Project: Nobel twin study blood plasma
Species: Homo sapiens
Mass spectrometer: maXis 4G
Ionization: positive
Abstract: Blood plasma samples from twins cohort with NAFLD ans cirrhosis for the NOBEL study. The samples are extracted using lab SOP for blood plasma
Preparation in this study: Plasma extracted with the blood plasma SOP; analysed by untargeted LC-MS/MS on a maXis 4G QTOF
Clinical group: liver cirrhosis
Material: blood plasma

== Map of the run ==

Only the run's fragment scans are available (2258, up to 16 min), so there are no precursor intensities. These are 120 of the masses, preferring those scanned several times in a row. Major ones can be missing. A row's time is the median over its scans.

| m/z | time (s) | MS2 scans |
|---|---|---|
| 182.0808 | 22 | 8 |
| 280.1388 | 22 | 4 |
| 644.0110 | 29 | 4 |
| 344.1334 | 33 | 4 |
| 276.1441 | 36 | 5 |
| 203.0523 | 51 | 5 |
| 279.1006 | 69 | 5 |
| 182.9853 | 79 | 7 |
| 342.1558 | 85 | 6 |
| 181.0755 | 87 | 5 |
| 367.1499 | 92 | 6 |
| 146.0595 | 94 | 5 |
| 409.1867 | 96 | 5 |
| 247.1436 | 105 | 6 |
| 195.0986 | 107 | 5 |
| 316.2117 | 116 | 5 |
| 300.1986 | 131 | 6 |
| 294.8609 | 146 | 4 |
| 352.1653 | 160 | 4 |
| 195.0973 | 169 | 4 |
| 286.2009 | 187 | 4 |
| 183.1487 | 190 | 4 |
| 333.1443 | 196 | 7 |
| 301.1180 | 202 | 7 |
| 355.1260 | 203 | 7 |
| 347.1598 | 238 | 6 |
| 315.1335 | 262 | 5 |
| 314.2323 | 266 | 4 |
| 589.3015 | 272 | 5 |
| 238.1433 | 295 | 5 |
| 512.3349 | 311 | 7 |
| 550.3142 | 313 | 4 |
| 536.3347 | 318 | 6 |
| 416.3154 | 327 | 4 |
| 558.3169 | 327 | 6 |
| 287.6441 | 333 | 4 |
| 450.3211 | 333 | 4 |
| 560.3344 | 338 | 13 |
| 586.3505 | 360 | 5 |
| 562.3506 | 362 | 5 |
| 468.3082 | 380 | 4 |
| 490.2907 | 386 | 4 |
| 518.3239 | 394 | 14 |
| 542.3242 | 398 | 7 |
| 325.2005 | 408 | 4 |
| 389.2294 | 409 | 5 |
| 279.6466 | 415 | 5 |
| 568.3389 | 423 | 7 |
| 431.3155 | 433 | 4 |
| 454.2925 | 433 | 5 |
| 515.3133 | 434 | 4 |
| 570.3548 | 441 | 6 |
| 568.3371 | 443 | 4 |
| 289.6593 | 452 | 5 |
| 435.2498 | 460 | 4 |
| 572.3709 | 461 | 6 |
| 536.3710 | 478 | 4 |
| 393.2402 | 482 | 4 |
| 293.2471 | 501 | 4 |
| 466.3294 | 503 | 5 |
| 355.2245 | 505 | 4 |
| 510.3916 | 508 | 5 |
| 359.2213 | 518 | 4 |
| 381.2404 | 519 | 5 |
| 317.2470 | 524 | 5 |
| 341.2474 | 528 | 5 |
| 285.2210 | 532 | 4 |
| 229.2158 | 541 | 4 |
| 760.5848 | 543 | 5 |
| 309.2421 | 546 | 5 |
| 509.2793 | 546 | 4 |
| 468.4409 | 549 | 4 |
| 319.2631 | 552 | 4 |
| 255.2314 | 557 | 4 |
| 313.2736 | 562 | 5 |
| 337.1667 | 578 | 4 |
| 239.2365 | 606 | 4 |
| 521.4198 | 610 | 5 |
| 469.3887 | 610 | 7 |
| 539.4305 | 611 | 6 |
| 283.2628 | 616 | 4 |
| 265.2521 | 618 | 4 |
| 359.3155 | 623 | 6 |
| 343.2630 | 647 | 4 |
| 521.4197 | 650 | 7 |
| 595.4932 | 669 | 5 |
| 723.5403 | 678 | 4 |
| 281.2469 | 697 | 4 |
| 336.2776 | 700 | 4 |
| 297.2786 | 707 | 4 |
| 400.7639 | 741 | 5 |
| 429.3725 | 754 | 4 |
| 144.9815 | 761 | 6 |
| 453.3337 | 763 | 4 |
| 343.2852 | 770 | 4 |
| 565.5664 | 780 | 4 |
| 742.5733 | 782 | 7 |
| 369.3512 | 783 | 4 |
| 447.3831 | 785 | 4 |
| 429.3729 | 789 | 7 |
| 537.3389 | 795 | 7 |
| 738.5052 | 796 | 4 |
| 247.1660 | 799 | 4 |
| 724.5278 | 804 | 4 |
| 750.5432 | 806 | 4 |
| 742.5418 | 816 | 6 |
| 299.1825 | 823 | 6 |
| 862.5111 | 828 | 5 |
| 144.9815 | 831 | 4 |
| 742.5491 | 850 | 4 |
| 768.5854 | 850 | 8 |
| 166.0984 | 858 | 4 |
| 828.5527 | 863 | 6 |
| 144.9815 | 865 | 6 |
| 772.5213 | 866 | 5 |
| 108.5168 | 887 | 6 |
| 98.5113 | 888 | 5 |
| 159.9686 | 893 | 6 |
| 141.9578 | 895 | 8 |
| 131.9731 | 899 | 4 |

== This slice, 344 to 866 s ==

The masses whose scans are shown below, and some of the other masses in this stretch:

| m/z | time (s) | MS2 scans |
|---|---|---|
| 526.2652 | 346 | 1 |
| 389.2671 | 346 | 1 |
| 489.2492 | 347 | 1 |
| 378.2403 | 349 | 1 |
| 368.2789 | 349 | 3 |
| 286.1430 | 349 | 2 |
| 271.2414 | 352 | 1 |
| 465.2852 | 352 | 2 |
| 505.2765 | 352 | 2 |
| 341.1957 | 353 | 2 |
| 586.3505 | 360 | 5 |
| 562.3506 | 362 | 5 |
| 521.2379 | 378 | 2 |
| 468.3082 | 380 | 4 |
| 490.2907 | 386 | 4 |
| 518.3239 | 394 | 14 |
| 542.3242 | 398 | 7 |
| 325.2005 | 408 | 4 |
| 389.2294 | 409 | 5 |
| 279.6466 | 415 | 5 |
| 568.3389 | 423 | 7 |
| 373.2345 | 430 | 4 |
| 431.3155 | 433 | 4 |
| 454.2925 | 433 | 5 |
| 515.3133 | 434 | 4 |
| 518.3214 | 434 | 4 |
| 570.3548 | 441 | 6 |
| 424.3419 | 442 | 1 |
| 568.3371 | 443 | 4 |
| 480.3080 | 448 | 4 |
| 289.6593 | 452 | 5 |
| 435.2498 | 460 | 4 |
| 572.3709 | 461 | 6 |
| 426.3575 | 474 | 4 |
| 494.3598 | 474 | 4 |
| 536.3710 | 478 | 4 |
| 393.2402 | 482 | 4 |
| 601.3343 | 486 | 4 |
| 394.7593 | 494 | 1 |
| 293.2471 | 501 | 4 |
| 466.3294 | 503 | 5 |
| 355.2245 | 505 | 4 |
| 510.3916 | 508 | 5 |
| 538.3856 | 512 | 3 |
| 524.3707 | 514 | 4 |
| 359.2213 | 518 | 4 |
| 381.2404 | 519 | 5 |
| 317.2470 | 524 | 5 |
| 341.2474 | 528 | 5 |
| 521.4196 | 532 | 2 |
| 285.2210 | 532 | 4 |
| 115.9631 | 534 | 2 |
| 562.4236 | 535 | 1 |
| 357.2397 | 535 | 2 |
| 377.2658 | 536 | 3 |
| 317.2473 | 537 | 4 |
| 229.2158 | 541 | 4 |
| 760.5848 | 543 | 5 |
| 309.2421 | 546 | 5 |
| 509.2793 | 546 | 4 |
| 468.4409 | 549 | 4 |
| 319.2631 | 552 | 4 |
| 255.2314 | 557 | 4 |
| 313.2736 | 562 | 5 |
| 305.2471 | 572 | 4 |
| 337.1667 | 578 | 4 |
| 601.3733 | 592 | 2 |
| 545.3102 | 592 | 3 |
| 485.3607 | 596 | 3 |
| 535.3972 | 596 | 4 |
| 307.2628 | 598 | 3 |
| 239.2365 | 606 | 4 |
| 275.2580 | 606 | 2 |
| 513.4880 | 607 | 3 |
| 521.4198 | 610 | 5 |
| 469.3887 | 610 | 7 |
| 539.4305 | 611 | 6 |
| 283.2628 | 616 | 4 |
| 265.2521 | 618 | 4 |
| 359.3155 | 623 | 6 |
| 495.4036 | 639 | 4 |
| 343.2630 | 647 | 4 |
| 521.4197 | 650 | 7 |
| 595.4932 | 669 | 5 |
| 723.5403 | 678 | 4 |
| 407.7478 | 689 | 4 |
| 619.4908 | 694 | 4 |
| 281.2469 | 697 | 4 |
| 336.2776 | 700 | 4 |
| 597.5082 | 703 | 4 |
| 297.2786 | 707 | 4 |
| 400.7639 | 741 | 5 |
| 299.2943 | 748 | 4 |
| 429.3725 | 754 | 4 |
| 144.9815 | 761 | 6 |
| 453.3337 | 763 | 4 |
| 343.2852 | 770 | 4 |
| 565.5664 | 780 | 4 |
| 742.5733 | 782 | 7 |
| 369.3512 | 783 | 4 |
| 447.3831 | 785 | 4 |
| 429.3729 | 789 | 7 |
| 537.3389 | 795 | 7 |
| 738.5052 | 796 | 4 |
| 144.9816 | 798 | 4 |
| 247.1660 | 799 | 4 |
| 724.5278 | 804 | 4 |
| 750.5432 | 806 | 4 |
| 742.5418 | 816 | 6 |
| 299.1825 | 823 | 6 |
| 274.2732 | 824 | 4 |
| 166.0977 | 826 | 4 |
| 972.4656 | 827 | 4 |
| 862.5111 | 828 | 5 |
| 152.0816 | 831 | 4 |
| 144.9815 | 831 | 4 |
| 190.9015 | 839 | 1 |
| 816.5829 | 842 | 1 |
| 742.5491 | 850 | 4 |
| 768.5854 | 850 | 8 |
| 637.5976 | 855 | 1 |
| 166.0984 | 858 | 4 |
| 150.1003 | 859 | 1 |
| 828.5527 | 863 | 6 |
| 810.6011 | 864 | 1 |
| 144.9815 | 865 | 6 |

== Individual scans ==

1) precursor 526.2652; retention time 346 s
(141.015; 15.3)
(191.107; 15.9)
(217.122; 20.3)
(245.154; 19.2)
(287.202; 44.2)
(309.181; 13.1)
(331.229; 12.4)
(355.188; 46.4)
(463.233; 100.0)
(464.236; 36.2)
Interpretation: Likely formula C26H36O10 ([M+NH4]+, ion C26H40NO10+). A better scan would help confirm this. Confidence 0.84.
Assigned peaks: 217.122 C14H17O2+; 245.154 C16H21O2+; 331.229 C24H29N+•; 463.233 C25H35O8+ loss of CH5NO2

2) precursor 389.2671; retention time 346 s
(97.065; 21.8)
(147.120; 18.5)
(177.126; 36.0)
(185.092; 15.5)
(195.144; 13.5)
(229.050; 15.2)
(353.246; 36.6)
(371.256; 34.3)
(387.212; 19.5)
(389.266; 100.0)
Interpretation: Tentative composition C24H37O4+.

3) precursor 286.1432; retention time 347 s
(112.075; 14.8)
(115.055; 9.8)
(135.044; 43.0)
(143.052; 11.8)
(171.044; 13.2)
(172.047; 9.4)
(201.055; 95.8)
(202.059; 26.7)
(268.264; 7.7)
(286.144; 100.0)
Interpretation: [M+H]+ of C17H19NO3; best candidate, uncertain: Piperine, O=C(C=CC=Cc1ccc2c(c1)OCO2)N1CCCCC1. Confidence 0.56. Likely class: Benzodioxoles.
Assigned peaks: 112.075 C6H10NO+ loss of C11H10O2; 135.044 C8H7O2+ loss of C9H13NO; 201.055 C12H9O3+ loss of C5H11N; 286.144 precursor
Structure candidates for C17H19NO3 [M+H]+, most likely first: Piperine, O=C(C=CC=Cc1ccc2c(c1)OCO2)N1CCCCC1, p=0.56; something else, p=0.44

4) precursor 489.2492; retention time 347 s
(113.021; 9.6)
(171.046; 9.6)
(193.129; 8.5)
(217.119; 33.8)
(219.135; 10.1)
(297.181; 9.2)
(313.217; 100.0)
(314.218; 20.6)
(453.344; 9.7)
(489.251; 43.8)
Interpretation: Tentative composition C27H37O8+. A better scan would help confirm this.

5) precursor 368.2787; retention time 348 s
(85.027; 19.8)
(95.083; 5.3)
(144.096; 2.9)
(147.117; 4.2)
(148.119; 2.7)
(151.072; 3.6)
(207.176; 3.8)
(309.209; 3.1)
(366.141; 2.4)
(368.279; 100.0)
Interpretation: Tentative composition C21H38NO4+.

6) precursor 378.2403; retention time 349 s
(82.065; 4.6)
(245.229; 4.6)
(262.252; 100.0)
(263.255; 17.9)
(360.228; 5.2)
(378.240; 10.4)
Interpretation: Composition C18H37NO5P+; not identified further.

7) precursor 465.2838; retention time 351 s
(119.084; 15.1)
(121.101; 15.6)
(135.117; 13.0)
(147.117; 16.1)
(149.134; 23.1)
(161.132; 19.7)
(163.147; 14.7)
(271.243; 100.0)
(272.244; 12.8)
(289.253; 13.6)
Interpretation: Tentative composition C26H41O7+.

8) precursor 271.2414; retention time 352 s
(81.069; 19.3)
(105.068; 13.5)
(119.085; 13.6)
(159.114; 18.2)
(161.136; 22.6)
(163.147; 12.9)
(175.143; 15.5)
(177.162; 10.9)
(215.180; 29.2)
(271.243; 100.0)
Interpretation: Fragments with one fitting formula: 163.147 C12H19+, 119.085 C9H11+, 81.069 C6H9+. No formula scored well. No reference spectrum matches.

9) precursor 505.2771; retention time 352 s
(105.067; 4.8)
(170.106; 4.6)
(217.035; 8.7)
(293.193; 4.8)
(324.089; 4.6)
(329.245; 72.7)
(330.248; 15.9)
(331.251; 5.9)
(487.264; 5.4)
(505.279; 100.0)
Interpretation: Precursor loses C6H8O6 to 329.245. No formula scored well. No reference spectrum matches.

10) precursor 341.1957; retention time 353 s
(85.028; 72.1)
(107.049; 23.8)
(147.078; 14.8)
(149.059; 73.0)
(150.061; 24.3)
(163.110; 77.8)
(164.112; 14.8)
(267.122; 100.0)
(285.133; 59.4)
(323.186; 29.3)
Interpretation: Tentative composition C18H29O6+. A better scan would help confirm this. Confidence 0.88.
Assigned peaks: 85.028 C4H5O2+; 107.049 C7H7O+; 149.059 C9H9O2+ loss of C9H20O4; 163.110 C11H15O+ loss of C7H14O5; 267.122 C14H19O5+ loss of C4H10O; 285.133 C14H21O6+ loss of C4H8

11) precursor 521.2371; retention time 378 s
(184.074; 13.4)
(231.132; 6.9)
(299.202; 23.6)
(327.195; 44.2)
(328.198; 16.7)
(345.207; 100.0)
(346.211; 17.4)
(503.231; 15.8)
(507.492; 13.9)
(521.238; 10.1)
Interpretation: Composition C27H37O10+; not identified further. A better scan would help confirm this.

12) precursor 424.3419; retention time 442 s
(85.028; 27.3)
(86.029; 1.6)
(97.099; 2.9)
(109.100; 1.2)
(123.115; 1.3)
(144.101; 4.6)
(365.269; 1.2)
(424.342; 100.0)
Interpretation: CAR 18:2, C25H45NO4, [M+H]+; acylcarnitine by its class-specific fragments.
Assigned peaks: 85.028 C4H5O2+; 109.100 C8H13+; 123.115 C9H15+; 144.101 C7H14NO2+; 365.269 C22H37O4+ loss of C3H9N; 424.342 precursor

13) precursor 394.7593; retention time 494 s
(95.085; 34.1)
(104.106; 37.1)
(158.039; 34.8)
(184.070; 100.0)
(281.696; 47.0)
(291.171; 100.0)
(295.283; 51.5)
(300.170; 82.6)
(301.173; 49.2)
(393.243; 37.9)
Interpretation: Fragments with one fitting formula: 95.085 C7H11+. No formula scored well. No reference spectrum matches.

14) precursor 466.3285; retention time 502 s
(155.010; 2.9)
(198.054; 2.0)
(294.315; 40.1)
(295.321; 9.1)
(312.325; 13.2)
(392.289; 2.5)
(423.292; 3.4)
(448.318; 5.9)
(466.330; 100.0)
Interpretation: Level 3: C23H48NO6P | [M+H]+ | LPE O-18:1 or isomer. The chain is known only by its carbons and double bonds. Belongs to ether lysophosphatidylethanolamine.
Assigned peaks: 155.010 C3H8O5P+; 294.315 C20H40N+ loss of C3H9O6P; 312.325 C20H42NO+ loss of C3H7O5P; 392.289 C20H43NO4P+ loss of C3H6O2; 448.318 C23H47NO5P+ loss of H2O; 466.330 precursor

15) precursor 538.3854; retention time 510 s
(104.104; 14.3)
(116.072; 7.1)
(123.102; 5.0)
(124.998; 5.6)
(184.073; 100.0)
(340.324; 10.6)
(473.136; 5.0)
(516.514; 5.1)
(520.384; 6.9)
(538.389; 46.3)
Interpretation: Likely formula C27H56NO7P ([M+H]+, ion C27H57NO7P+). Confidence 0.93. Likely class: Glycerophospholipids.
Assigned peaks: 184.073 C5H15NO4P+; 538.389 precursor

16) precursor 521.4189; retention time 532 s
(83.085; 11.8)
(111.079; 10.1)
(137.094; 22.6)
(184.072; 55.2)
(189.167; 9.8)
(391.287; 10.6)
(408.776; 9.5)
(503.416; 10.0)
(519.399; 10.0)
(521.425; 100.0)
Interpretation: Fragments with one fitting formula: 83.085 C6H11+. No formula scored well. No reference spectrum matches.

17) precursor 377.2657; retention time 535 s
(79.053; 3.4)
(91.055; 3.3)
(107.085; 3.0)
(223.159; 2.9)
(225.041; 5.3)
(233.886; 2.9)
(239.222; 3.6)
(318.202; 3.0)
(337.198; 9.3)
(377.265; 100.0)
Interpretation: Tentative composition C21H38NaO4+. Another ion of the same compound would help confirm this.

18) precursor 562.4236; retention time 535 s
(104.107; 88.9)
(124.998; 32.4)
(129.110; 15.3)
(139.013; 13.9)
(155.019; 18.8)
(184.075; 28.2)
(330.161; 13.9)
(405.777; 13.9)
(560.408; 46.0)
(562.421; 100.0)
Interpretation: Tentative composition C30H61NO6P+.

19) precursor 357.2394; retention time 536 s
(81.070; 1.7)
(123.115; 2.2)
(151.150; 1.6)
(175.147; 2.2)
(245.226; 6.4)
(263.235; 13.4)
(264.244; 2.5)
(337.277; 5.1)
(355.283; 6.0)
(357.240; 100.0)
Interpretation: Tentatively Arachidonyl trifluoromethyl ketone, CCCCCC=CCC=CCC=CCC=CCCCC(=O)C(F)(F)F or a related isomer (C21H31F3O, [M+H]+). A better scan would help confirm this. Confidence 0.52.
Assigned peaks: 81.070 C6H9+; 123.115 C9H15+; 175.147 C13H19+ loss of C8H13F3O; 263.235 C18H31O+ loss of C3HF3; 357.240 precursor

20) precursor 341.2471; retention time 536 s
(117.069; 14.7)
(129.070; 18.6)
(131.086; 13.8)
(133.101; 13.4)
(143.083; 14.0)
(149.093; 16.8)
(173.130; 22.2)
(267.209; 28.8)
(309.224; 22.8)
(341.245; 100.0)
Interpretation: Composition C23H33O2+; not identified further.

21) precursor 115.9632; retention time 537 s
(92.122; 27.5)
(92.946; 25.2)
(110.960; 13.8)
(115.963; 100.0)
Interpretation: Likely inorganic or metal-containing ion. A better scan would help confirm this. Confidence 0.74.

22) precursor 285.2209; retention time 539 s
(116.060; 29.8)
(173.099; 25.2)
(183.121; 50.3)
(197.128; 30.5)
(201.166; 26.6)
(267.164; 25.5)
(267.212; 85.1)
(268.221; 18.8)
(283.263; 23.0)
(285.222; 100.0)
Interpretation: No formula scored well. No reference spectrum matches.

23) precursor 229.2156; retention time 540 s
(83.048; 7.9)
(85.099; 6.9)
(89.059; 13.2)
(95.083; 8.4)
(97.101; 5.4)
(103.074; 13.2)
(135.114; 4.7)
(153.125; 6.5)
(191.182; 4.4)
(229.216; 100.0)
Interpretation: Composition C14H29O2+; not identified further. A better scan would help confirm this.

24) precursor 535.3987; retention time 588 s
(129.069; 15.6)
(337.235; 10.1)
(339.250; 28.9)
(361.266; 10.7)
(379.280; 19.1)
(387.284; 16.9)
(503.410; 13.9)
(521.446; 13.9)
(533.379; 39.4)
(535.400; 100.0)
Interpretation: Fragments with one fitting formula: 129.069 C10H9+. No formula scored well. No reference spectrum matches.

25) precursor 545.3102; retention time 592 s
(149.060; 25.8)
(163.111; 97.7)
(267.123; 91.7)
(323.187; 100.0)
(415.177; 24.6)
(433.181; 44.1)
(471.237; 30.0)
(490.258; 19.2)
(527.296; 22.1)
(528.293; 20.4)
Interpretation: Tentative composition C31H45O8+.

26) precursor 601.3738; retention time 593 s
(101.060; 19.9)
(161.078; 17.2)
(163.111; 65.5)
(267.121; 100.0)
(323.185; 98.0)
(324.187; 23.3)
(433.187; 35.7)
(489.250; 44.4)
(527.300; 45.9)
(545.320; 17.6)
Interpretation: Tentative composition C35H53O8+. Confidence 0.55.
Assigned peaks: 101.060 C5H9O2+; 163.111 C11H15O+; 267.121 C14H19O5+; 323.185 C18H27O5+; 527.300 C31H43O7+ loss of C4H10O
Structure candidates for C35H52O8 [M+H]+, most likely first: CC(C)(C)c1cc(CCC(=O)OCC(CO)(CO)COC(=O)CCc2cc(C(C)(C)C)c(O)c(C(C)(C)C)c2)ccc1O (in silico), p=0.13; something else, p=0.87

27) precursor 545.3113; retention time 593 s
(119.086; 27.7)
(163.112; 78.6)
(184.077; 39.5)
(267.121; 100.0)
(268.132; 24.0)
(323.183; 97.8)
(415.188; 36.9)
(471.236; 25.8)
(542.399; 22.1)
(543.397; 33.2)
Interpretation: Fragments with one fitting formula: 119.086 C9H11+. No formula scored well. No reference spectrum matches.

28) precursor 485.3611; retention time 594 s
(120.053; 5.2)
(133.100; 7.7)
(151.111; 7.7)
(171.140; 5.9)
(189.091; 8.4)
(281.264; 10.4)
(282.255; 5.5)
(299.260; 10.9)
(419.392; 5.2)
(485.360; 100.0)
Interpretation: Tentative composition C31H49O4+.

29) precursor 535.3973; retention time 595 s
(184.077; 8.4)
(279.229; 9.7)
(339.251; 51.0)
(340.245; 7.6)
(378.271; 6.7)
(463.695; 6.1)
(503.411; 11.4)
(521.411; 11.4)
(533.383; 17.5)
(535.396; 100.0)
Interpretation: Tentative composition C32H55O6+. A better scan would help confirm this.

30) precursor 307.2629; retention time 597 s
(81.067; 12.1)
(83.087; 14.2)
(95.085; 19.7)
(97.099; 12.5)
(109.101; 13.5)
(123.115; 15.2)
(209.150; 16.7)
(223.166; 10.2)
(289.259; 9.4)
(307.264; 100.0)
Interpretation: Fragments with one fitting formula: 109.101 C8H13+, 95.085 C7H11+. No formula scored well. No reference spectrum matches.

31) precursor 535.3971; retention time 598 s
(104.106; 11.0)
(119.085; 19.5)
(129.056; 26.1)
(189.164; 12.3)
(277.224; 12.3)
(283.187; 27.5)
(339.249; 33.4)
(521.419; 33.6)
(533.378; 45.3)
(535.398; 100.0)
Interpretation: Tentative composition C32H55O6+. A better scan would help confirm this. Some main peaks are unassigned, so the spectrum may be mixed.

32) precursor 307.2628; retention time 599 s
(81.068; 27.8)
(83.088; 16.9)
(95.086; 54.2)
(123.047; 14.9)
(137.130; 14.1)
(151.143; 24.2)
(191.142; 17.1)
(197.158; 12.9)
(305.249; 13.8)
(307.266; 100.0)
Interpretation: No formula scored well. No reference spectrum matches.

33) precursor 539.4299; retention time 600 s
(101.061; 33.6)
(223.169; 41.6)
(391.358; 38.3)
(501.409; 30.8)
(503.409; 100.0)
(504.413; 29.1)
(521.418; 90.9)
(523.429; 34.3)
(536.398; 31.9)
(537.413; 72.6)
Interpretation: Tentative composition C32H59O6+.

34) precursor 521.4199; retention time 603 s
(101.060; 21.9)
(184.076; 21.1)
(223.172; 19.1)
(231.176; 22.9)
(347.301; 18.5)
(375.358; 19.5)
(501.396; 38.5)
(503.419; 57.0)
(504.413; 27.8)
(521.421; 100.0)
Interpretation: No formula scored well. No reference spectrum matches.

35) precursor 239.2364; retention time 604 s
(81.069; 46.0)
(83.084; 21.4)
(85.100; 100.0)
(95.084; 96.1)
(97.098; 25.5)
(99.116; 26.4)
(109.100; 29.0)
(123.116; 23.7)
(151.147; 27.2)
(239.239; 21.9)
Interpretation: Likely formula C16H32O2 ([M+H-H2O]+, ion C16H31O+). Confidence 0.85. Likely class: Fatty Acyls. A better scan would help confirm this.
Assigned peaks: 81.069 C6H9+ loss of C10H22O; 83.084 C6H11+ loss of C10H20O; 85.100 C6H13+ loss of C10H18O; 99.116 C7H15+ loss of C9H16O; 109.100 C8H13+ loss of C8H18O; 123.116 C9H15+ loss of C7H16O; 151.147 C11H19+ loss of C5H12O; 239.239 precursor
Structure candidates for C16H32O2 [M+H-H2O]+, most likely first: Palmitic acid, CCCCCCCCCCCCCCCC(=O)O, p=0.42; 2,3-dimethyltetradecanoic acid, CCCCCCCCCCCC(C)C(C)C(=O)O, p=0.03; something else, p=0.55

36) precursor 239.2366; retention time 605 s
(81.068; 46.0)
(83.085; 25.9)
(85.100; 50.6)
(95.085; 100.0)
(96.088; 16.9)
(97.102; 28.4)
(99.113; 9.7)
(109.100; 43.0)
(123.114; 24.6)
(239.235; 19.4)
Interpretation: Likely formula C16H32O2 ([M+H-H2O]+, ion C16H31O+). Confidence 0.85. Likely class: Fatty Acyls. A better scan would help confirm this.
Assigned peaks: 83.085 C6H11+ loss of C10H20O; 85.100 C6H13+ loss of C10H18O; 95.085 C7H11+ loss of C9H20O; 97.102 C7H13+ loss of C9H18O; 109.100 C8H13+ loss of C8H18O; 239.235 precursor
Structure candidates for C16H32O2 [M+H-H2O]+, most likely first: Palmitic acid, CCCCCCCCCCCCCCCC(=O)O, p=0.42; 2,3-dimethyltetradecanoic acid, CCCCCCCCCCCC(C)C(C)C(=O)O, p=0.03; something else, p=0.55

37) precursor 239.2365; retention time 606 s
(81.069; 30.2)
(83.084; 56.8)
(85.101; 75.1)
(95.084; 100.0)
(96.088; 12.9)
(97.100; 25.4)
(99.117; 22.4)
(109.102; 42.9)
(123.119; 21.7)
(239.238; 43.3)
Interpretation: Likely formula C16H32O2 ([M+H-H2O]+, ion C16H31O+). Confidence 0.85. Likely class: Fatty Acyls. A better scan would help confirm this.
Assigned peaks: 81.069 C6H9+ loss of C10H22O; 83.084 C6H11+ loss of C10H20O; 85.101 C6H13+ loss of C10H18O; 97.100 C7H13+ loss of C9H18O; 99.117 C7H15+ loss of C9H16O; 109.102 C8H13+ loss of C8H18O; 239.238 precursor
Structure candidates for C16H32O2 [M+H-H2O]+, most likely first: Palmitic acid, CCCCCCCCCCCCCCCC(=O)O, p=0.42; 2,3-dimethyltetradecanoic acid, CCCCCCCCCCCC(C)C(C)C(=O)O, p=0.03; something else, p=0.55

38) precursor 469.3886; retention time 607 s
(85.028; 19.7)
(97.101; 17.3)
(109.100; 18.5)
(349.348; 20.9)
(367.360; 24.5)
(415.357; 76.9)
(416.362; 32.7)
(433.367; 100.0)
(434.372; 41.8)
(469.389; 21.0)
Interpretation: Tentative composition C28H53O5+. Confidence 0.74.
Assigned peaks: 85.028 C4H5O2+; 97.101 C7H13+; 109.100 C8H13+; 433.367 C28H49O3+ loss of 2 H2O; 469.389 precursor

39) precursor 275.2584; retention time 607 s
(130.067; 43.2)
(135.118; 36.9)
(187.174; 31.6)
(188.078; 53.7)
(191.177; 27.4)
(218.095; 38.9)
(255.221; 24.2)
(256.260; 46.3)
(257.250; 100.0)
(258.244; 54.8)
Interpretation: Tentative composition C16H35O3+. A better scan would help confirm this.

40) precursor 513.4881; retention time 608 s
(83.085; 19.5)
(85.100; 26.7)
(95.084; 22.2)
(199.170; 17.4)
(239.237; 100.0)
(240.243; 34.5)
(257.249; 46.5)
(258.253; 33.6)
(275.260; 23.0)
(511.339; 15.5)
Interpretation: Elutes with scan 35, and together they fit one molecule, C16H32O2, as [M+H-H2O]+ there and [2M+H]+ here. So this ion is probably C32H65O4+.

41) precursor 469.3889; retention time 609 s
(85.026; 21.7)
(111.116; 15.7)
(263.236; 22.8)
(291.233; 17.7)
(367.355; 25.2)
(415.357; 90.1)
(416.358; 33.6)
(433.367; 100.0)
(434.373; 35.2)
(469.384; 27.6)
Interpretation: Tentative composition C28H53O5+. Confidence 0.74.
Assigned peaks: 111.116 C8H15+; 263.236 C18H31O+; 367.355 C24H47O2+ loss of C4H6O3; 415.357 C28H47O2+ loss of 3 H2O; 433.367 C28H49O3+ loss of 2 H2O; 434.373 C28H50O3+•; 469.384 precursor

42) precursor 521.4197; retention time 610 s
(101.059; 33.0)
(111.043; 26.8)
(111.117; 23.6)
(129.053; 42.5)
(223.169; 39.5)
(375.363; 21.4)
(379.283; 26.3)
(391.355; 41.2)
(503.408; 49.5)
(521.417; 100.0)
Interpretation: Tentative composition C32H57O5+. A better scan would help confirm this. Confidence 0.83.
Assigned peaks: 101.059 C5H9O2+; 111.043 C6H7O2+; 111.117 C8H15+; 223.169 C14H23O2+; 379.283 C23H39O4+ loss of C9H18O; 391.355 C26H47O2+ loss of C6H10O3; 503.408 C32H55O4+ loss of H2O; 521.417 precursor

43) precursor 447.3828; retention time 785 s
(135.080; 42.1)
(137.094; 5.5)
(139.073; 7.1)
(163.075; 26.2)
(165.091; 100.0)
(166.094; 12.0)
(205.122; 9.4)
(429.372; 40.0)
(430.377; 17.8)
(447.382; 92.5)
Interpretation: Composition C29H51O3+; not identified further. Confidence 1.00. Likely class: Prenol lipids.
Assigned peaks: 135.080 C9H11O+; 163.075 C10H11O2+; 165.091 C10H13O2+; 205.122 C13H17O2+; 429.372 C29H49O2+ loss of H2O; 447.382 precursor

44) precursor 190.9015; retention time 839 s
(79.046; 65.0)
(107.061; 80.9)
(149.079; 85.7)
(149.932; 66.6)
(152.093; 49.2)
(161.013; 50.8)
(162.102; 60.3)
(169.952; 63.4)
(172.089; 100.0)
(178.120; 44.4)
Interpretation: No formula scored well. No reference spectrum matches.

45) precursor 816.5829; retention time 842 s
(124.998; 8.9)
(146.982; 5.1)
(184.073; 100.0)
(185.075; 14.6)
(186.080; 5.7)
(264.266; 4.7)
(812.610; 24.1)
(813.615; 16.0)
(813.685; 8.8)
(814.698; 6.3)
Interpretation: Tentative composition C46H84NNaO7P+. Confidence 0.85. Likely class: Glycerophospholipids. Another ion of the same compound would help confirm this.
Assigned peaks: 146.982 C2H5NaO4P+; 264.266 C16H35NNa+

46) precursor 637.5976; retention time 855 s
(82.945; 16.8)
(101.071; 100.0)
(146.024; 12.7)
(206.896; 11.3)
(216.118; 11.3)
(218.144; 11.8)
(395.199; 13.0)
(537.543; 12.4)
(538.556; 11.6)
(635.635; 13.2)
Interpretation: Fragments with one fitting formula: 101.071 C4H9N2O+. No formula scored well. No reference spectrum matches.

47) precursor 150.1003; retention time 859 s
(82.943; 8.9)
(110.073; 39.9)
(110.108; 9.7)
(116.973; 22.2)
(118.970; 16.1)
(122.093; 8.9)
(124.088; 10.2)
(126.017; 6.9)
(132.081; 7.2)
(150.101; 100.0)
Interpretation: No formula scored well. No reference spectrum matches.

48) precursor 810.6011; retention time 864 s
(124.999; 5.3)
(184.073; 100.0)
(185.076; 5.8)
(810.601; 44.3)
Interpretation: Tentative composition C44H86NNaO8P+. Confidence 0.88. Likely class: Glycerophospholipids. Another ion of the same compound would help confirm this.

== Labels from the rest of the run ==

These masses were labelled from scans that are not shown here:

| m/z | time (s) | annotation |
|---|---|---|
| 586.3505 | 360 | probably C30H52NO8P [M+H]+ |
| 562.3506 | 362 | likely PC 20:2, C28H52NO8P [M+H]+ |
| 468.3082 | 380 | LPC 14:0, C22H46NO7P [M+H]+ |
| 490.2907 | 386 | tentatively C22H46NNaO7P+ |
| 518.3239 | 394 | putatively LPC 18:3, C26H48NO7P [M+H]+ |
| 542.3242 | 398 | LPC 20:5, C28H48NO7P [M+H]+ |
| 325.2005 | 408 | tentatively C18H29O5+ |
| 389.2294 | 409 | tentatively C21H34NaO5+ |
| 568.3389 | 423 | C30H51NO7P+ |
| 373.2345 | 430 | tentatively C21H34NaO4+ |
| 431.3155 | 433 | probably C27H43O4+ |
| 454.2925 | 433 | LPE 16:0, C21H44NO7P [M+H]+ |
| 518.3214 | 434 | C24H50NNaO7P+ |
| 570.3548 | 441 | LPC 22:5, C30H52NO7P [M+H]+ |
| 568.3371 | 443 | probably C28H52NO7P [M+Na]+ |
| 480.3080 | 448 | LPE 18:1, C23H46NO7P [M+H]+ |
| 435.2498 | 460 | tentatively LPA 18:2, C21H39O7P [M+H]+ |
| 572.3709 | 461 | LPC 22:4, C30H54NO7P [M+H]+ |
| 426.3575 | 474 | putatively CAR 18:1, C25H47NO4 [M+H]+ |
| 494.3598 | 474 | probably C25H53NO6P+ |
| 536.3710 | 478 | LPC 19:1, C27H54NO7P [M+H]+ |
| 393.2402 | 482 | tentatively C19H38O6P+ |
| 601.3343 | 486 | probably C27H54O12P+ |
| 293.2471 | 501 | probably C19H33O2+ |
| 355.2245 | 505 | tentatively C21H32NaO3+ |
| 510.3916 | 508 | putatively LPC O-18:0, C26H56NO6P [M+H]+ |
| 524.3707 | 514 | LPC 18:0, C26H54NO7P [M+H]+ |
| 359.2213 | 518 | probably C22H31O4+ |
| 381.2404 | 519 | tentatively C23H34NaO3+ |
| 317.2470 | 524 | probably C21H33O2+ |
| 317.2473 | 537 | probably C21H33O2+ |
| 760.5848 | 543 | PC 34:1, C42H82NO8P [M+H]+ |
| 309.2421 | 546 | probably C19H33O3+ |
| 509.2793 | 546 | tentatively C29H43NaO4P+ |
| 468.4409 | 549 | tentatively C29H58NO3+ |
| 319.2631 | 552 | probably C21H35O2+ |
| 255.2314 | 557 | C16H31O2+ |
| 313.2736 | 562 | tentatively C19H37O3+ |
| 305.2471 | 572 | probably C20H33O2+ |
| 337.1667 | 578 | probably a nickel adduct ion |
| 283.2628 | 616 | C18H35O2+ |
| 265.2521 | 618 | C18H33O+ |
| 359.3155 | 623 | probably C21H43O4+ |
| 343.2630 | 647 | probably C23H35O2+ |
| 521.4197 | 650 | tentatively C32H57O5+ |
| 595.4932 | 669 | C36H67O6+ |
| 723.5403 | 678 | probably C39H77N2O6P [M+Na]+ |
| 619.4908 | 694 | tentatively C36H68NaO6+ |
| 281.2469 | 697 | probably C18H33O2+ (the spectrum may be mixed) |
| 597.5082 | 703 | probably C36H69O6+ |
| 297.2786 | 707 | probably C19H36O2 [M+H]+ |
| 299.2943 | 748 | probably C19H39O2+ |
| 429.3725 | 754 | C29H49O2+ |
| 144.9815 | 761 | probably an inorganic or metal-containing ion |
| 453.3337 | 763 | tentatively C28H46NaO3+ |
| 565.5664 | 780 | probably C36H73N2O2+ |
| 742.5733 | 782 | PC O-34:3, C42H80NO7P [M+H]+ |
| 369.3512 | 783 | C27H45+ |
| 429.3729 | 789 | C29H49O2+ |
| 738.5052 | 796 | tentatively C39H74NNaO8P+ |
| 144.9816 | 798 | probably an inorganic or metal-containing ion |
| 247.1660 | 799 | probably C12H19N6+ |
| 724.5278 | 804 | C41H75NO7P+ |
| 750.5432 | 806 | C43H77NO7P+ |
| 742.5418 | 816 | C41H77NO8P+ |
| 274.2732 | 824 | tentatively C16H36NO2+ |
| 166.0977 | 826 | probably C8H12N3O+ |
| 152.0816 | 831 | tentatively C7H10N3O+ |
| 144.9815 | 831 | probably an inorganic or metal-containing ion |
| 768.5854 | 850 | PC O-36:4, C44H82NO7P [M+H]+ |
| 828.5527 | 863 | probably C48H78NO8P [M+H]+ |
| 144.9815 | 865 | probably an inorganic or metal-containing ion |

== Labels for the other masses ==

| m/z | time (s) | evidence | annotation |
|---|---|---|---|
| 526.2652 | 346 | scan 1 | probably C26H36O10 [M+NH4]+ |
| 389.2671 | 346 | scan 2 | tentatively C24H37O4+ |
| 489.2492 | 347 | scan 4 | tentatively C27H37O8+ |
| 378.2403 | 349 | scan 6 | probably C18H37NO5P+ |
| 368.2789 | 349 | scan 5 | tentatively C21H38NO4+ |
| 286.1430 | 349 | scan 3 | tentatively Piperine, C17H19NO3 [M+H]+ |
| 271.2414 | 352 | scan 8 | unknown |
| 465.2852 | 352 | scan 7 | tentatively C26H41O7+ |
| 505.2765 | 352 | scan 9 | unknown |
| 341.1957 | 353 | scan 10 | tentatively C18H29O6+ |
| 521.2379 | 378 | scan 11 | probably C27H37O10+ |
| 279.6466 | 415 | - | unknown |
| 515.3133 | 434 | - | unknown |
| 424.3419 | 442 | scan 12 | CAR 18:2, C25H45NO4 [M+H]+ |
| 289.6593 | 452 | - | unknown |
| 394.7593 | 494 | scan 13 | unknown |
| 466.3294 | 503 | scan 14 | tentatively LPE O-18:1 or an isomer, C23H48NO6P [M+H]+ |
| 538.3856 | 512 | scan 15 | probably C27H56NO7P [M+H]+ |
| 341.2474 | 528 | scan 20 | probably C23H33O2+ |
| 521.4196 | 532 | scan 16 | unknown |
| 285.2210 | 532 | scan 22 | unknown |
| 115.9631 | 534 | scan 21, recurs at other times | probably an inorganic or metal-containing ion (perhaps background, or a peak's tail) |
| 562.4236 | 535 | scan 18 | tentatively C30H61NO6P+ |
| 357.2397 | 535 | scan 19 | tentatively Arachidonyl trifluoromethyl ketone or an isomer, C21H31F3O [M+H]+ |
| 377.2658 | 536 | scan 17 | tentatively C21H38NaO4+ |
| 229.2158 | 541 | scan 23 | probably C14H29O2+ |
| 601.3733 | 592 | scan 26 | tentatively C35H53O8+ |
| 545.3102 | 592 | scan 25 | tentatively C31H45O8+ |
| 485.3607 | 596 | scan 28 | tentatively C31H49O4+ |
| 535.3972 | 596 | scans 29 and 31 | tentatively C32H55O6+ |
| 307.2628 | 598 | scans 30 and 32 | unknown |
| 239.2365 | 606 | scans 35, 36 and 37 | probably C16H32O2 [M+H-H2O]+ |
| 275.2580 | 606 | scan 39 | tentatively C16H35O3+ |
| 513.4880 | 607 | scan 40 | tentatively C32H65O4+ |
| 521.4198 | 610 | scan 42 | tentatively C32H57O5+ |
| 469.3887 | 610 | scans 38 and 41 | tentatively C28H53O5+ |
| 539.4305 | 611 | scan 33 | tentatively C32H59O6+ |
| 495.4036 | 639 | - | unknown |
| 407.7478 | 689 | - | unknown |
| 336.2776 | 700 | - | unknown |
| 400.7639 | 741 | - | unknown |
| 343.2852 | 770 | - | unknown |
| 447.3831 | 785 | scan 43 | C29H51O3+ |
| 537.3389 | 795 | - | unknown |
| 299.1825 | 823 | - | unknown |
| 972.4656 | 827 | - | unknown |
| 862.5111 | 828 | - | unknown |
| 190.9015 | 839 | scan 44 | unknown |
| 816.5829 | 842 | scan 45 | tentatively C46H84NNaO7P+ |
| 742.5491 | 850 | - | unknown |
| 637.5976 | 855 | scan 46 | unknown |
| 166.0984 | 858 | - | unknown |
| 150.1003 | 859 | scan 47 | unknown |
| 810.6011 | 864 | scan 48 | tentatively C44H86NNaO8P+ |